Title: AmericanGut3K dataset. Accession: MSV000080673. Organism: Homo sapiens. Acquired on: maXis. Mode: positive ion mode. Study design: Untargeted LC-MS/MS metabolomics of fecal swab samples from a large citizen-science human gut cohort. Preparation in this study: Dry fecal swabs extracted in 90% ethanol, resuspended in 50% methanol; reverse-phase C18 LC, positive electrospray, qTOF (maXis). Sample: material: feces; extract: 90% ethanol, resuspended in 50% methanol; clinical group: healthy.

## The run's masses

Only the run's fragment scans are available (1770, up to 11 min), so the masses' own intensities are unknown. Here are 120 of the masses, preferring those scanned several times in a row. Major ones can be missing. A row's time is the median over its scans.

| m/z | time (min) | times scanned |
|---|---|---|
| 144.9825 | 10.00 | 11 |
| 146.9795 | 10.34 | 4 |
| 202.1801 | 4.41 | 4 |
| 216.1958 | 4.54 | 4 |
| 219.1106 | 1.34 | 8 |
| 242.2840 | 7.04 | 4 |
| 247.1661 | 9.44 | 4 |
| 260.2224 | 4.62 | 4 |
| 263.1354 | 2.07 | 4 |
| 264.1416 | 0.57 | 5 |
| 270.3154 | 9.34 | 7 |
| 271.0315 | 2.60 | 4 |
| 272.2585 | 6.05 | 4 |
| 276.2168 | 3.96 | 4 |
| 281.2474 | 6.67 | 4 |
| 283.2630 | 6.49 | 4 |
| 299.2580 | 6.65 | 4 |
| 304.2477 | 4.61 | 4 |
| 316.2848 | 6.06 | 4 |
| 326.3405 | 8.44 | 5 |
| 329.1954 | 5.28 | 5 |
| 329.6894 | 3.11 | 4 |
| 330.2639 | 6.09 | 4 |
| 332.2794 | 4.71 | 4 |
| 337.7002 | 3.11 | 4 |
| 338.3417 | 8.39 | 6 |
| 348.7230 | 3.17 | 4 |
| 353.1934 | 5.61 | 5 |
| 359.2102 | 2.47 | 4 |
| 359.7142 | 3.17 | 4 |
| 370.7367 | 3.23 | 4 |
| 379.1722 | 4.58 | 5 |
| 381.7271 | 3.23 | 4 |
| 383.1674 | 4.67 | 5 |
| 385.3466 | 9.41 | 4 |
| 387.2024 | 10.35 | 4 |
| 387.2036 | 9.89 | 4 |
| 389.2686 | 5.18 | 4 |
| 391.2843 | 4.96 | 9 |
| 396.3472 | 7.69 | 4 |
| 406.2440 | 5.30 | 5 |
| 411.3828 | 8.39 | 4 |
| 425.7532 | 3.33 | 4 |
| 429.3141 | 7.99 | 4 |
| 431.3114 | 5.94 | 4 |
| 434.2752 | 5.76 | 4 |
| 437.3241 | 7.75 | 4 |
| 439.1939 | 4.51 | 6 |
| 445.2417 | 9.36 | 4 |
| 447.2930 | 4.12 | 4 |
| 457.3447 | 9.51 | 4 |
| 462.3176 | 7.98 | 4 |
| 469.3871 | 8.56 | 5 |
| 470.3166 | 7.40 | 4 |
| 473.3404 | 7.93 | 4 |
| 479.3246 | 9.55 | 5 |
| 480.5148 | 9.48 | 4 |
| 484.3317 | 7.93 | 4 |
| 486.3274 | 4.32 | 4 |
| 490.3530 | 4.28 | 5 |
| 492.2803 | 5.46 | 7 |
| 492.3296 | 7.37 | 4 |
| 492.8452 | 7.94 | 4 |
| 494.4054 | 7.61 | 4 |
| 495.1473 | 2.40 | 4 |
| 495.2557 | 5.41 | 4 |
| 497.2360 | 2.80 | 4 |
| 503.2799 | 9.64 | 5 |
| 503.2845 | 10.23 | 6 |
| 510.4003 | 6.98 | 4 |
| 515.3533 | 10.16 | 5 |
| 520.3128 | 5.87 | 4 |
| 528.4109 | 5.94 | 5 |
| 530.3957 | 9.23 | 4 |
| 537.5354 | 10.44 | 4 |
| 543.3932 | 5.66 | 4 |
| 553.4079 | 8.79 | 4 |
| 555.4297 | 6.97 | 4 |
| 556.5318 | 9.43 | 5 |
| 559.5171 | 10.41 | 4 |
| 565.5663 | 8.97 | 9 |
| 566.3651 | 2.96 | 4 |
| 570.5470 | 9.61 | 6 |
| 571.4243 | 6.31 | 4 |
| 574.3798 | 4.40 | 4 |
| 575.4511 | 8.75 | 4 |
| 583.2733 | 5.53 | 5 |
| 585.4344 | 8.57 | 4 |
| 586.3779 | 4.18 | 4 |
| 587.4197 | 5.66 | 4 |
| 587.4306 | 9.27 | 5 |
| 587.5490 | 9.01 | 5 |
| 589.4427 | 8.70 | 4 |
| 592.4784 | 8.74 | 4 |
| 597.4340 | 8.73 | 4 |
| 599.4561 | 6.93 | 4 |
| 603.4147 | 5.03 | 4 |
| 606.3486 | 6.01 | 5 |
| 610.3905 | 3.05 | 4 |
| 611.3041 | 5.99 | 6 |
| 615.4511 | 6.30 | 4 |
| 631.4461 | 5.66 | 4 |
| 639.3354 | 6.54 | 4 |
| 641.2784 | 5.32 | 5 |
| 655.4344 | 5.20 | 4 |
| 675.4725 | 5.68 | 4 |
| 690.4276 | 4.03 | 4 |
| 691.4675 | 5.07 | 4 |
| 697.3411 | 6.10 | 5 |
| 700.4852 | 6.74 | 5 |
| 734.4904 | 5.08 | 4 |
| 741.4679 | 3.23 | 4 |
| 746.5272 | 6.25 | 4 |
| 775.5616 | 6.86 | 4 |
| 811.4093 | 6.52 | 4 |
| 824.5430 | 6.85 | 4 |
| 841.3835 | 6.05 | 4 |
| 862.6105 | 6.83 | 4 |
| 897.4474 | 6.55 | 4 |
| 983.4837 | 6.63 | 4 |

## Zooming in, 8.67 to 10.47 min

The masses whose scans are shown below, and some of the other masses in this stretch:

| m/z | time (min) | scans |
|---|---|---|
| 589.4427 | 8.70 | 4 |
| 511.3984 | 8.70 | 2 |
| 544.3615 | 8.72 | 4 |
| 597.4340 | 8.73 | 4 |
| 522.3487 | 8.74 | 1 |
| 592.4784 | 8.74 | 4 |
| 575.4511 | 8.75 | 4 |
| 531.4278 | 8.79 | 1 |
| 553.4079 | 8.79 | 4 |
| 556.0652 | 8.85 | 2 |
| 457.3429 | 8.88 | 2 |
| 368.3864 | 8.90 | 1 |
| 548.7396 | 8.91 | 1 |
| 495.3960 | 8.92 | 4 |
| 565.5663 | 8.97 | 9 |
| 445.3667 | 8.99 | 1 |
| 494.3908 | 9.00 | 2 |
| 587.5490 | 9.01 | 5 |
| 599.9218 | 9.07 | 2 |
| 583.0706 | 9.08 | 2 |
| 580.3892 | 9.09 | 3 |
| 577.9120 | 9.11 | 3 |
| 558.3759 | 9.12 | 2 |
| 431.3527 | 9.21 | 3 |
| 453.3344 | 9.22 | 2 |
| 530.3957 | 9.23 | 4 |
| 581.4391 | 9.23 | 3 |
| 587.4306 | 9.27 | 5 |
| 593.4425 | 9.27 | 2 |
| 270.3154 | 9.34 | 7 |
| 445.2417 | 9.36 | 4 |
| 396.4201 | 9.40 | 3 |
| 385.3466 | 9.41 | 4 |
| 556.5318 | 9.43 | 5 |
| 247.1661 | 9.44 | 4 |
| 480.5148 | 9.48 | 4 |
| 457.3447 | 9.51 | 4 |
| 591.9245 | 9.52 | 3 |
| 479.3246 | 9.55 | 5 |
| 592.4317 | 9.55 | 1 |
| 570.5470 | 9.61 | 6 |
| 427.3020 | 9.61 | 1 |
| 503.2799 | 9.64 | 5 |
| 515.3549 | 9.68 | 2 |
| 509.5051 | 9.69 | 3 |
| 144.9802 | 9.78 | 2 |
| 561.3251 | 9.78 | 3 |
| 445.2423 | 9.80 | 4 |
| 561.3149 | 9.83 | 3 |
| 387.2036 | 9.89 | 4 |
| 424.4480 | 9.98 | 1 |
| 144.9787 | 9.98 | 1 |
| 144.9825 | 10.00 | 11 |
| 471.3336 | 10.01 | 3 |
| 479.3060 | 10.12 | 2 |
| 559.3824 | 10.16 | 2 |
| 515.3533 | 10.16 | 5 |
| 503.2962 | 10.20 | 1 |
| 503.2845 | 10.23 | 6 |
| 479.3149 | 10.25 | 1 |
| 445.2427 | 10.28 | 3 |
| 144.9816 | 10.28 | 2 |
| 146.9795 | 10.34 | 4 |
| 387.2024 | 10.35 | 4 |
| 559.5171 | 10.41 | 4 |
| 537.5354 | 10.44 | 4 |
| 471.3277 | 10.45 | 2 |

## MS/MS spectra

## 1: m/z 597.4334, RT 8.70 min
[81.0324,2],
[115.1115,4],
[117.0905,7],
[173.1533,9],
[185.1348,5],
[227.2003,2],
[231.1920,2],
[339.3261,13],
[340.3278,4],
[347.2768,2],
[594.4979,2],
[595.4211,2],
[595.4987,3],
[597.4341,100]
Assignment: Ion formula probably C32H62NaO8+. Another ion of the same compound would help confirm this. (p = 0.78).
Annotated peaks: 81.0324: C5H5O+ | 115.1115: C7H15O+ | 117.0905: C6H13O2+ | 173.1533: C10H21O2+ | 227.2003: C14H27O2+ | 339.3261: C22H43O2+ | 347.2768: C19H39O5+ | 597.4341: precursor

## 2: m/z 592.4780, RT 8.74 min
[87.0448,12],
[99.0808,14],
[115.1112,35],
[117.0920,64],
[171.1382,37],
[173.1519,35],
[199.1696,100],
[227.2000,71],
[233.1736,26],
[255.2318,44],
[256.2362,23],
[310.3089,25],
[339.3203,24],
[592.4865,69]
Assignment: Fragments with one fitting formula: 171.1382 C10H19O2+, 99.0808 C6H11O+, 87.0448 C4H7O2+.

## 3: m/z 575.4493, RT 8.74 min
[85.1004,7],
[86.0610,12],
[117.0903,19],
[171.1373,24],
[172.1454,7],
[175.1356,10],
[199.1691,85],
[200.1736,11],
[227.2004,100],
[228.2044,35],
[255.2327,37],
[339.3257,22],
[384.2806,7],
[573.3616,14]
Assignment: [M+H]+ of C32H62O8; a weak lead is CCCCCCCCCCCC(=O)OCCOCCOCCOCCOCCOC(=O)CCCCCCCCC or something close to it. (p = 0.64).
Annotated peaks: 85.1004: C6H13+ | 117.0903: C6H13O2+ | 171.1373: C10H19O2+ | 199.1691: C12H23O2+ | 227.2004: C14H27O2+ | 255.2327: C16H31O2+ | 339.3257: C22H43O2+

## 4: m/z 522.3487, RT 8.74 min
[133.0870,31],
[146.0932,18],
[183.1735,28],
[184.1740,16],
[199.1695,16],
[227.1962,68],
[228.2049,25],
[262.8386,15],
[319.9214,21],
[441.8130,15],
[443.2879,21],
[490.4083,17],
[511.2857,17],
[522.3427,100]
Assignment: No confident match or formula.

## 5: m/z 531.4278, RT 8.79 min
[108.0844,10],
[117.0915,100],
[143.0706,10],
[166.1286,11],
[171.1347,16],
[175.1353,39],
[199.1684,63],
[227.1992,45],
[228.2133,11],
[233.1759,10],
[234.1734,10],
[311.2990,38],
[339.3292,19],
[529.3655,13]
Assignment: Ion formula C30H59O7+; adduct and structure open. This scan alone may not settle the call. (p = 0.94).
Annotated peaks: 117.0915: C6H13O2+ | 143.0706: C7H11O3+ | 199.1684: C12H23O2+ | 227.1992: C14H27O2+

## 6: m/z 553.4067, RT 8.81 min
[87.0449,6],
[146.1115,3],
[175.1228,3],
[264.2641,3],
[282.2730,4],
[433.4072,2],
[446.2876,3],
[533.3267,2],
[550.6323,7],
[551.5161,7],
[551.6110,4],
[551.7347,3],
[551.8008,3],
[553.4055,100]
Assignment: Ion formula probably C30H58NaO7+. Another ion of the same compound would help confirm this.

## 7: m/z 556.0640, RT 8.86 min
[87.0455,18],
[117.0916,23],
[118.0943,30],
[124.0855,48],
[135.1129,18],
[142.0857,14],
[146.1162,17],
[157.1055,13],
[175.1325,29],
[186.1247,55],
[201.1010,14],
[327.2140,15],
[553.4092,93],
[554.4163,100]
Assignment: Fragments with one fitting formula: 117.0916 C6H13O2+.

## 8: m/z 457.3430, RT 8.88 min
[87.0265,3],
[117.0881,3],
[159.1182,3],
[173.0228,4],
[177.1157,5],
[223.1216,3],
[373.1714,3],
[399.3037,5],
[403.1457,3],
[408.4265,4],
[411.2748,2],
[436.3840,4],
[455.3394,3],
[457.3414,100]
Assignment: Ion formula probably C28H45N2O3+. This scan alone may not settle the call.

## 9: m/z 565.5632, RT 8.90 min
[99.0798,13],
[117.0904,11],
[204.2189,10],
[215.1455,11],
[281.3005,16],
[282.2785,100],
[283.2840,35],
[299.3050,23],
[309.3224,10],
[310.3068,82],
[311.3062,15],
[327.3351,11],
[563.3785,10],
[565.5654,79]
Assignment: Ion formula probably C36H73N2O2+. This scan alone may not settle the call.

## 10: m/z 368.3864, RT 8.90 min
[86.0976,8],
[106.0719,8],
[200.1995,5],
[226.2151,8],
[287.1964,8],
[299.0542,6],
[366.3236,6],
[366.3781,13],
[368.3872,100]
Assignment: Ion formula probably C24H50NO+. This scan alone may not settle the call.

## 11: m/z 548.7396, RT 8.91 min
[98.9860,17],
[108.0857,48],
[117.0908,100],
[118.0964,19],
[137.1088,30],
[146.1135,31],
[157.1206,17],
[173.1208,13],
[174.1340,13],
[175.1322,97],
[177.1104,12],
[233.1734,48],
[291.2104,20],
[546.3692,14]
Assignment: Fragments with one fitting formula: 174.1340 C6H16N5O+.

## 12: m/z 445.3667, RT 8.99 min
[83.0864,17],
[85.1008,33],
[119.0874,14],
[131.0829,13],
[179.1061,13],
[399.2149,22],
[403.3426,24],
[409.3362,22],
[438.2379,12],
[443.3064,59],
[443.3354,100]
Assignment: Ion formula probably C29H49O3+. This scan alone may not settle the call.

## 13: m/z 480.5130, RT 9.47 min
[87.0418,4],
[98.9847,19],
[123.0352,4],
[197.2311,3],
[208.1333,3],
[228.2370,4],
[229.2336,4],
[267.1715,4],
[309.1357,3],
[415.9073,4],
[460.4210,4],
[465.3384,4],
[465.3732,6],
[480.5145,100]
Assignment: Ion formula probably C32H66NO+. This scan alone may not settle the call.

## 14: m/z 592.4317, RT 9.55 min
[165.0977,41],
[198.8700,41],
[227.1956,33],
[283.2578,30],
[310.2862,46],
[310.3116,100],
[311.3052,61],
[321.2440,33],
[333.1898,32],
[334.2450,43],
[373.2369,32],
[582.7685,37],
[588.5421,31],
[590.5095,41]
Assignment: Ion formula probably C33H63KNO5+. Another ion of the same compound would help confirm this.

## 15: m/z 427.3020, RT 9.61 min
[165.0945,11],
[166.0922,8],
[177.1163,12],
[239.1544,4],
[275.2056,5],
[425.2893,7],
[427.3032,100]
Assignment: Ion formula probably C22H44NaO6+. This scan alone may not settle the call.

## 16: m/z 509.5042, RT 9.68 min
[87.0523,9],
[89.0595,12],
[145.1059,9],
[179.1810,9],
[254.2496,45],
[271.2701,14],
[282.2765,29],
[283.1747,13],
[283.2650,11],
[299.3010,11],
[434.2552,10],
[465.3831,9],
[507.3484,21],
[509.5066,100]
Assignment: Ion formula probably C32H65N2O2+. This scan alone may not settle the call.

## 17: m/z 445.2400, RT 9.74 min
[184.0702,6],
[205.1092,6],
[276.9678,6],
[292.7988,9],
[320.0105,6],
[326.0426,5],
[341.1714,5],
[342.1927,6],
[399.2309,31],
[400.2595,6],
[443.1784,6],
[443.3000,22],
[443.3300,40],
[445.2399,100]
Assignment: Ion formula probably C27H30FN4O+. This scan alone may not settle the call.

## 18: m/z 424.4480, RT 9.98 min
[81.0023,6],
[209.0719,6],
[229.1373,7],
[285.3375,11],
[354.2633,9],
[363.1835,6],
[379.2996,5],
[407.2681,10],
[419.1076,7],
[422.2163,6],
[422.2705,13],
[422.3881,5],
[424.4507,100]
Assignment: Ion formula probably C28H58NO+. This scan alone may not settle the call.

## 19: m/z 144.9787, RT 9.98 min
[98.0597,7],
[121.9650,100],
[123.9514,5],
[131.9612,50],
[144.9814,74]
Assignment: Likely inorganic or metal-containing ion. This scan alone may not settle the call. (p = 0.56)

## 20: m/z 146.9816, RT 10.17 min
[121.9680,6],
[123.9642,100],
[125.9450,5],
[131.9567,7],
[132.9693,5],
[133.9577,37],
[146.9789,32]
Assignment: Likely inorganic or metal-containing ion. (p = 0.80)

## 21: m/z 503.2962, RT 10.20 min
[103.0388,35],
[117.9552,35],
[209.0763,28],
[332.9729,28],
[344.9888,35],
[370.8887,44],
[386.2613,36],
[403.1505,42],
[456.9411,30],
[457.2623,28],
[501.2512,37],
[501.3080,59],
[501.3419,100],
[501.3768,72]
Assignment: Ion formula probably C27H44NaO7+. This scan alone may not settle the call.

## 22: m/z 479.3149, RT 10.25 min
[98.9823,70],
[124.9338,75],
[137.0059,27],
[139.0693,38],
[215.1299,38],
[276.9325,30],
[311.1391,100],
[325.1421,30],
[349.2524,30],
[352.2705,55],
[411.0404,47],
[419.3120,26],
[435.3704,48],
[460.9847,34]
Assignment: Ion formula probably C24H48O7P+. This scan alone may not settle the call.

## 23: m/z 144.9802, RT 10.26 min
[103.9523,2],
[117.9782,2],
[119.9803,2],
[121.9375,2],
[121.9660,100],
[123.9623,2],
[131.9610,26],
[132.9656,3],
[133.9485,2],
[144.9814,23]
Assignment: Likely inorganic or metal-containing ion. (p = 0.80)

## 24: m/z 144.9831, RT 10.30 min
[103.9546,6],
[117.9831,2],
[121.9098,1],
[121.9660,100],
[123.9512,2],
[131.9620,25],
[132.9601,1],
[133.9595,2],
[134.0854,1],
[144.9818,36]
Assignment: Likely inorganic or metal-containing ion. (p = 0.80)

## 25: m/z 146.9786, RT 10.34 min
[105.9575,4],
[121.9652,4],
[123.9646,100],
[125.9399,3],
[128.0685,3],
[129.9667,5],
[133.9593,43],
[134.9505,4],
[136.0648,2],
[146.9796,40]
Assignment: Likely inorganic or metal-containing ion. (p = 0.80)

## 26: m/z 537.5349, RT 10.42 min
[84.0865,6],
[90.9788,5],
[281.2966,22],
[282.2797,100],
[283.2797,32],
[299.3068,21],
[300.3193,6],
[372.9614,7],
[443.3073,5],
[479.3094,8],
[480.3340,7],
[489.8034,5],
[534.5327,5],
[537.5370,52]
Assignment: [M+H]+ of C34H68N2O2; a weak lead is N-[2-(hexadecanoylamino)ethyl]hexadecanamide, CCCCCCCCCCCCCCCC(=O)NCCNC(=O)CCCCCCCCCCCCCCC or something close to it. (p = 0.65). Class: Fatty Acyls.
Annotated peaks: 282.2797: C18H36NO+ | 299.3068: C18H39N2O+ | 537.5370: precursor

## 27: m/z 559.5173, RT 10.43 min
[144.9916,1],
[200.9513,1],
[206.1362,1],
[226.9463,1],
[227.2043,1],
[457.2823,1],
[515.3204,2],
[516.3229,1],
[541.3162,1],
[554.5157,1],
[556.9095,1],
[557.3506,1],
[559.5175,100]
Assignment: Elutes with scan 26, and the two masses fit one molecule, C34H68N2O2, as [M+H]+ there and [M+Na]+ here. So this ion is probably C34H68N2NaO2+.

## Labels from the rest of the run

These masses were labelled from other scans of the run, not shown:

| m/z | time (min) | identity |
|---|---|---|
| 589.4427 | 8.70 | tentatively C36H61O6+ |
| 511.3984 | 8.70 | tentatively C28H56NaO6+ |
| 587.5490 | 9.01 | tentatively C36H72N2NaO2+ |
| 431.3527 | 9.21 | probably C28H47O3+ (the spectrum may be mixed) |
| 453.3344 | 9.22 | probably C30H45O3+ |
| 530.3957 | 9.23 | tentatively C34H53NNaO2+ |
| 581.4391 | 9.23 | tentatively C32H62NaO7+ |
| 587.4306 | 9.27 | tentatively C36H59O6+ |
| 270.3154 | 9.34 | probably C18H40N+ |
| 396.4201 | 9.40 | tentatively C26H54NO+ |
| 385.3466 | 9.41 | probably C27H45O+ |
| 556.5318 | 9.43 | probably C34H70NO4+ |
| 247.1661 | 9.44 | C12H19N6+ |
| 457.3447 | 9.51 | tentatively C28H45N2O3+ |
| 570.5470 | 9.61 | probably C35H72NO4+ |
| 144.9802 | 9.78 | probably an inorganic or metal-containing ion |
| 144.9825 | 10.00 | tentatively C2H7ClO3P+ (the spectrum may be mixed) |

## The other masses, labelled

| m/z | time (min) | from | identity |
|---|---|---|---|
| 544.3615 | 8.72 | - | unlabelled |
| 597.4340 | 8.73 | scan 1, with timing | probably [M+Na]+ of the molecule that gives 575.4511 (C32H62O8), usually a lab contaminant |
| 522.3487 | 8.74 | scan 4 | unlabelled |
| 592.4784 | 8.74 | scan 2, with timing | probably [M+NH4]+ of the molecule that gives 575.4511 (C32H62O8), usually a lab contaminant |
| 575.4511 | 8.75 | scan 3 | tentatively CCCCCCCCCCCC(=O)OCCOCCOCCOCCOCCOC(=O)CCCCCCCCC or an isomer, C32H62O8 [M+H]+, usually a lab contaminant |
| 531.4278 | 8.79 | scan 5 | probably C30H59O7+ |
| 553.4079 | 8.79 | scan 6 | tentatively C30H58NaO7+ |
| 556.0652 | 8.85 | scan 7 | unlabelled |
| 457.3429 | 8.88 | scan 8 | tentatively C28H45N2O3+ |
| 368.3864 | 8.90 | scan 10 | tentatively C24H50NO+ |
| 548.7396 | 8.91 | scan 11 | unlabelled |
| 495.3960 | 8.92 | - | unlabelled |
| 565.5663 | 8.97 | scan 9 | tentatively C36H73N2O2+ |
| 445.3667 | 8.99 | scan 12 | tentatively C29H49O3+ |
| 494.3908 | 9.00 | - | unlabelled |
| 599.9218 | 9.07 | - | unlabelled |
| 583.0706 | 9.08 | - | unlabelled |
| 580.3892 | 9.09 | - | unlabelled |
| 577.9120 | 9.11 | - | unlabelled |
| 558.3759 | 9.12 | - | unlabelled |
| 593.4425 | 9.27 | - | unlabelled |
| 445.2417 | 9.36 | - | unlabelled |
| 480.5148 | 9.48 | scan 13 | tentatively C32H66NO+ |
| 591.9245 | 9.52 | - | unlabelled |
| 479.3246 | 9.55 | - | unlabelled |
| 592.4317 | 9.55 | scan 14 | tentatively C33H63KNO5+ |
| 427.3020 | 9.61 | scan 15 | tentatively C22H44NaO6+ |
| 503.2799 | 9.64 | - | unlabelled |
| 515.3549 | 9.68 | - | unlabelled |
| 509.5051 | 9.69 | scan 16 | tentatively C32H65N2O2+ |
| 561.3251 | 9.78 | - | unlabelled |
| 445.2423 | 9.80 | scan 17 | tentatively C27H30FN4O+ |
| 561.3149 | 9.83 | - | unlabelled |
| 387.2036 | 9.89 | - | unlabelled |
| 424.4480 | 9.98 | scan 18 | tentatively C28H58NO+ |
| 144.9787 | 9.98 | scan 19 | probably an inorganic or metal-containing ion |
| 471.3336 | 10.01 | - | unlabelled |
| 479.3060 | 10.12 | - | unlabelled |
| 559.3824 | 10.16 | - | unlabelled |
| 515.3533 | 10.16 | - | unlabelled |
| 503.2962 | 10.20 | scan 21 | tentatively C27H44NaO7+ |
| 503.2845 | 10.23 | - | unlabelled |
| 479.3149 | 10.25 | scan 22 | tentatively C24H48O7P+ |
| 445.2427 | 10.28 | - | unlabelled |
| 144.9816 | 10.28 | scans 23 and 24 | probably an inorganic or metal-containing ion |
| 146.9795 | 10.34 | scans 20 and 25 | probably an inorganic or metal-containing ion |
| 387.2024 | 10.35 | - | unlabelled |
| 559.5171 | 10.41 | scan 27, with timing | probably [M+Na]+ of the molecule that gives 537.5354 (tentatively N-[2-(hexadecanoylamino)ethyl]hexadecanamide or an isomer), usually a lab contaminant |
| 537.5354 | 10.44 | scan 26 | tentatively N-[2-(hexadecanoylamino)ethyl]hexadecanamide or an isomer, C34H68N2O2 [M+H]+, usually a lab contaminant |
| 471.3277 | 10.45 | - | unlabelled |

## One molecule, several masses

- At 8.75 min, 3 masses probably come from one molecule, tentatively CCCCCCCCCCCC(=O)OCCOCCOCCOCCOCCOC(=O)CCCCCCCCC or an isomer (C32H62O8), usually a lab contaminant: 575.4511 [M+H]+, 597.4340 [M+Na]+ and 592.4784 [M+NH4]+.
- At 10.44 min, 2 masses probably come from one molecule, tentatively N-[2-(hexadecanoylamino)ethyl]hexadecanamide or an isomer (C34H68N2O2), usually a lab contaminant: 537.5354 [M+H]+ and 559.5171 [M+Na]+.